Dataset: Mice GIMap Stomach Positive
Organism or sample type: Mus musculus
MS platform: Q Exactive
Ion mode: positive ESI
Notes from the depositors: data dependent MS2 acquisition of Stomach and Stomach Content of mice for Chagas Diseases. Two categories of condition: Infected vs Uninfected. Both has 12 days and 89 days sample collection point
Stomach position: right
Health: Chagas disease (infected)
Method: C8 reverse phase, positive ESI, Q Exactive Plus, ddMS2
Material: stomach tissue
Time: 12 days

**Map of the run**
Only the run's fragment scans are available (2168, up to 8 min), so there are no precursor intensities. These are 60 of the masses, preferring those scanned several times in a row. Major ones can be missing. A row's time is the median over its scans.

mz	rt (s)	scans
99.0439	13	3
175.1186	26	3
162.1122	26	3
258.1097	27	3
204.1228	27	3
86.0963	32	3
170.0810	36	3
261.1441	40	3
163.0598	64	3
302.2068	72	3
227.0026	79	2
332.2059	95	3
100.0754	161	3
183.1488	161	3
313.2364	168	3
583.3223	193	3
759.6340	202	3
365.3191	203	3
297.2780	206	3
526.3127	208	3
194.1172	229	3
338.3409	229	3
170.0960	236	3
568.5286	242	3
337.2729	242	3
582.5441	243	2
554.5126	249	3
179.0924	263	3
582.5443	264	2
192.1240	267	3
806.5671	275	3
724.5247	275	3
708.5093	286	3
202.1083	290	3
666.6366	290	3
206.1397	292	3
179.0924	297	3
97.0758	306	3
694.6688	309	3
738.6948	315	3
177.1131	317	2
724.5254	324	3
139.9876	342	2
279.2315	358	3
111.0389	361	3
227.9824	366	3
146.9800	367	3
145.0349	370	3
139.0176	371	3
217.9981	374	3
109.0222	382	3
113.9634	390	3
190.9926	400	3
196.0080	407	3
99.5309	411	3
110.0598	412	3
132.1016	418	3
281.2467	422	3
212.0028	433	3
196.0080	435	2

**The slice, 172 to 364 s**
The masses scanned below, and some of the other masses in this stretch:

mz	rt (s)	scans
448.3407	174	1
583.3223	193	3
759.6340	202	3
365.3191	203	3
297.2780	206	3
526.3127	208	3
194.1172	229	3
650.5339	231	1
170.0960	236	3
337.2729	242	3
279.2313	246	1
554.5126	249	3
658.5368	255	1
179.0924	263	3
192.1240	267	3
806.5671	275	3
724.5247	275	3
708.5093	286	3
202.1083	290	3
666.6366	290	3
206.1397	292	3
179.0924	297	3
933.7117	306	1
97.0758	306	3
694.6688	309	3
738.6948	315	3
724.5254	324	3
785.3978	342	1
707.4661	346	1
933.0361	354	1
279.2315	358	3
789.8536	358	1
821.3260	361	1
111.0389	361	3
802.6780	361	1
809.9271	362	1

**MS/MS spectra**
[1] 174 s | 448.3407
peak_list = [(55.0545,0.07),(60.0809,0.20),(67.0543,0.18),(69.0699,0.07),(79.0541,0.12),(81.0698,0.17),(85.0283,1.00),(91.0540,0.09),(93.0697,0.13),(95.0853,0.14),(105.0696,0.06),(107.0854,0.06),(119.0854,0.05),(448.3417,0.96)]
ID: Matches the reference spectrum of CAR 20:4: C27H45NO4, ion [M+H]+.
Fragment ions:
- 55.0545 C4H7+
- 60.0809 C3H10N+
- 67.0543 C5H7+
- 69.0699 C5H9+
- 79.0541 C6H7+
- 81.0698 C6H9+
- 85.0283 C4H5O2+
- 91.0540 C7H7+
- 93.0697 C7H9+
- 95.0853 C7H11+
- 105.0696 C8H9+
- 107.0854 C8H11+
- 119.0854 C9H11+
- 448.3417 C27H46NO4+ (precursor)

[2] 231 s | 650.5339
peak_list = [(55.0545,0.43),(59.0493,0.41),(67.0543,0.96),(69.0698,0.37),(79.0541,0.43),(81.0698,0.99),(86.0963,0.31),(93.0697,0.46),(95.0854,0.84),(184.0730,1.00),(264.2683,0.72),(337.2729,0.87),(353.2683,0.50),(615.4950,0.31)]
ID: Small ions: 95.0854 C7H11+, 93.0697 C7H9+, 86.0963 C5H12N+, 81.0698 C6H9+, 79.0541 C6H7+, 69.0698 C5H9+, 67.0543 C5H7+, 59.0493 C3H7O+, 55.0545 C4H7+.

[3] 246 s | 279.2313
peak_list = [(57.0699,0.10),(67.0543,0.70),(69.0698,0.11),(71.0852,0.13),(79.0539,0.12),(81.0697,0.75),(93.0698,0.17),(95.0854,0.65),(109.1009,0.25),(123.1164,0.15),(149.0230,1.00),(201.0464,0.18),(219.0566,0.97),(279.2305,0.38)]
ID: The ion is C18H31O2+. Class: Fatty Acyls.
Fragment ions:
- 57.0699 C4H9+
- 67.0543 C5H7+
- 69.0698 C5H9+
- 71.0852 C5H11+
- 79.0539 C6H7+
- 81.0697 C6H9+
- 93.0698 C7H9+
- 95.0854 C7H11+
- 109.1009 C8H13+
- 123.1164 C9H15+
- 279.2305 C18H31O2+ (precursor)

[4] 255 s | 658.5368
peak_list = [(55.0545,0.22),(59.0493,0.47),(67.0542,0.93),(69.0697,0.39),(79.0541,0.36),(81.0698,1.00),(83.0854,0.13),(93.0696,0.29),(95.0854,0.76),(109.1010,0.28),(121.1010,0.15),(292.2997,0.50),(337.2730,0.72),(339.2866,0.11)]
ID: Small ions: 121.1010 C9H13+, 109.1010 C8H13+, 95.0854 C7H11+, 93.0696 C7H9+, 83.0854 C6H11+, 81.0698 C6H9+, 79.0541 C6H7+, 69.0697 C5H9+, 67.0542 C5H7+, 59.0493 C3H7O+, 55.0545 C4H7+. Candidate ion formulas, none certain: C41H72NO5+, score 0.25.

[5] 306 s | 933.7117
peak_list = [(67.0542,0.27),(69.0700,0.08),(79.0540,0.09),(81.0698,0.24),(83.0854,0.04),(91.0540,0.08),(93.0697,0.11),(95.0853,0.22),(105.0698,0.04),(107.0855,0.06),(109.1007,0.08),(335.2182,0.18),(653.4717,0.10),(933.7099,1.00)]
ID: Ion formula probably C57H98NaO8+.
Fragment ions:
- 67.0542 C5H7+
- 69.0700 C5H9+
- 79.0540 C6H7+
- 81.0698 C6H9+
- 83.0854 C6H11+
- 91.0540 C7H7+
- 93.0697 C7H9+
- 95.0853 C7H11+
- 105.0698 C8H9+
- 107.0855 C8H11+
- 109.1007 C8H13+
- 335.2182 C18H32NaO4+
- 653.4717 C39H66NaO6+
- 933.7099 C57H98NaO8+ (precursor)

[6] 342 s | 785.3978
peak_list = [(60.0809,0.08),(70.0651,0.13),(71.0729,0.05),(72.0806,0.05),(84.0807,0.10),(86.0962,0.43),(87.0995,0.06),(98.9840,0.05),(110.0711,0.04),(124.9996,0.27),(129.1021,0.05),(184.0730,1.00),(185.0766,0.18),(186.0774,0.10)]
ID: Small ions: 129.1021 C6H13N2O+, 86.0962 C5H12N+, 84.0807 C5H10N+, 72.0806 C4H10N+, 70.0651 C4H8N+, 60.0809 C3H10N+.

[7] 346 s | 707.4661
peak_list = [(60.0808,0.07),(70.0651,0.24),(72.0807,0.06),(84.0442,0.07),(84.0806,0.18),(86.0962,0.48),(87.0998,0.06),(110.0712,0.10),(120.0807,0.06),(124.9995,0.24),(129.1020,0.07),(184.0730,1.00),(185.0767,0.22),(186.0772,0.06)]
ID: Small ions: 129.1020 C6H13N2O+, 120.0807 C8H10N+, 110.0712 C5H8N3+, 86.0962 C5H12N+, 84.0806 C5H10N+, 84.0442 C4H6NO+, 72.0807 C4H10N+, 70.0651 C4H8N+, 60.0808 C3H10N+. Possible markers: 84.0806 (lysine or pipecolate immonium), 70.0651 (proline immonium).

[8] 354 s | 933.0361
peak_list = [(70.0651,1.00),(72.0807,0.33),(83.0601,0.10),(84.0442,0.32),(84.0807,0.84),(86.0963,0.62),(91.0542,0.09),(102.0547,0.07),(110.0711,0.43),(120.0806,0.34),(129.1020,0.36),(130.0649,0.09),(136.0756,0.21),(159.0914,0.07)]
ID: Small ions: 159.0914 C10H11N2+, 136.0756 C8H10NO+, 130.0649 C9H8N+, 129.1020 C6H13N2O+, 120.0806 C8H10N+, 110.0711 C5H8N3+, 102.0547 C4H8NO2+, 91.0542 C7H7+, 86.0963 C5H12N+, 84.0807 C5H10N+, 84.0442 C4H6NO+, 83.0601 C4H7N2+, 72.0807 C4H10N+, 70.0651 C4H8N+. Possible markers: 136.0756 (tyrosine immonium), 120.0806 (phenylalanine immonium), 110.0711 (histidine immonium).

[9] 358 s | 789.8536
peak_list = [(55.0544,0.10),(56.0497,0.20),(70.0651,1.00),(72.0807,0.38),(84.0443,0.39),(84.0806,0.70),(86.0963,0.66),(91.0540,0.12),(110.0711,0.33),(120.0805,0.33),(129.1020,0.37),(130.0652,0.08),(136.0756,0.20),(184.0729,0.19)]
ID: Small ions: 136.0756 C8H10NO+, 130.0652 C9H8N+, 129.1020 C6H13N2O+, 120.0805 C8H10N+, 110.0711 C5H8N3+, 91.0540 C7H7+, 86.0963 C5H12N+, 84.0806 C5H10N+, 84.0443 C4H6NO+, 72.0807 C4H10N+, 70.0651 C4H8N+, 56.0497 C3H6N+, 55.0544 C4H7+. Possible markers: 136.0756 (tyrosine immonium), 120.0805 (phenylalanine immonium), 110.0711 (histidine immonium).

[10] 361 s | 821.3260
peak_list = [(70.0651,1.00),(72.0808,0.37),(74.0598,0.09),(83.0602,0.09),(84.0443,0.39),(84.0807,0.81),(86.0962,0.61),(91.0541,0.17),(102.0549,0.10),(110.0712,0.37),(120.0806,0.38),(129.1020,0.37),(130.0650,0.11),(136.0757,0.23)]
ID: Small ions: 136.0757 C8H10NO+, 130.0650 C9H8N+, 129.1020 C6H13N2O+, 120.0806 C8H10N+, 110.0712 C5H8N3+, 102.0549 C4H8NO2+, 91.0541 C7H7+, 86.0962 C5H12N+, 84.0807 C5H10N+, 84.0443 C4H6NO+, 83.0602 C4H7N2+, 74.0598 C3H8NO+, 72.0808 C4H10N+, 70.0651 C4H8N+. Possible markers: 136.0757 (tyrosine immonium), 120.0806 (phenylalanine immonium), 110.0712 (histidine immonium).

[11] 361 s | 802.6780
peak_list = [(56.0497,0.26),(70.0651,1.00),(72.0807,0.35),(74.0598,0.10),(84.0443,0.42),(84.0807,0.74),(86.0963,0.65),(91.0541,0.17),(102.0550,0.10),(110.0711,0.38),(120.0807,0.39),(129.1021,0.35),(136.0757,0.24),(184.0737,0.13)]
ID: Small ions: 136.0757 C8H10NO+, 129.1021 C6H13N2O+, 120.0807 C8H10N+, 110.0711 C5H8N3+, 102.0550 C4H8NO2+, 91.0541 C7H7+, 86.0963 C5H12N+, 84.0807 C5H10N+, 84.0443 C4H6NO+, 74.0598 C3H8NO+, 72.0807 C4H10N+, 70.0651 C4H8N+, 56.0497 C3H6N+. Possible markers: 136.0757 (tyrosine immonium), 120.0807 (phenylalanine immonium), 110.0711 (histidine immonium).

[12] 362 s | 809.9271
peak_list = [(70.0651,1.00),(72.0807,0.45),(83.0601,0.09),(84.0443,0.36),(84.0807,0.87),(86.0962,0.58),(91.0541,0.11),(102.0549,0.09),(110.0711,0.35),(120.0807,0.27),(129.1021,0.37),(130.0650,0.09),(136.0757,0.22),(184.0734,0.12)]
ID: Small ions: 136.0757 C8H10NO+, 130.0650 C9H8N+, 129.1021 C6H13N2O+, 120.0807 C8H10N+, 110.0711 C5H8N3+, 102.0549 C4H8NO2+, 91.0541 C7H7+, 86.0962 C5H12N+, 84.0807 C5H10N+, 84.0443 C4H6NO+, 83.0601 C4H7N2+, 72.0807 C4H10N+, 70.0651 C4H8N+. Possible markers: 136.0757 (tyrosine immonium), 120.0807 (phenylalanine immonium), 110.0711 (histidine immonium).

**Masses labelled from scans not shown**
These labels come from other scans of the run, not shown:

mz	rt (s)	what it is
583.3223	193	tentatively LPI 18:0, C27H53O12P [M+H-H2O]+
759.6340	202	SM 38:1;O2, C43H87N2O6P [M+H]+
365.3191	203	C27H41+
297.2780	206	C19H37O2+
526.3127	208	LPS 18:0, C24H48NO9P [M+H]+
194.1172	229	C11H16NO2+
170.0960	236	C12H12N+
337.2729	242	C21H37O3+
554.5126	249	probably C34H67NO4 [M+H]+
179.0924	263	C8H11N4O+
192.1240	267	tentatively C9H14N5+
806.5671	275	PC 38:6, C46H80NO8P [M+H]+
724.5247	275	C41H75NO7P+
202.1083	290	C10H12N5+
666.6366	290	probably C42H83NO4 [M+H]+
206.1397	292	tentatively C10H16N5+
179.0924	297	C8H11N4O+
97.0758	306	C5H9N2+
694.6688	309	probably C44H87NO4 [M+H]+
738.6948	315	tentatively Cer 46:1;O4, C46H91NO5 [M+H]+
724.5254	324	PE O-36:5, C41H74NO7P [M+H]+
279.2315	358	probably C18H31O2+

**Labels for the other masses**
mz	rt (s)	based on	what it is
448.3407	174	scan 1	putatively CAR 20:4, C27H45NO4 [M+H]+
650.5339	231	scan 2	unassigned
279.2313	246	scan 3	C18H31O2+
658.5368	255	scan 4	unassigned
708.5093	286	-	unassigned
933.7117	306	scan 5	tentatively C57H98NaO8+
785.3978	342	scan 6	unassigned
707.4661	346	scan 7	unassigned
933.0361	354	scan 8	unassigned
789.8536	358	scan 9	unassigned
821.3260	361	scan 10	unassigned
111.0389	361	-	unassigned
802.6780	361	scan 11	unassigned
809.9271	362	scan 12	unassigned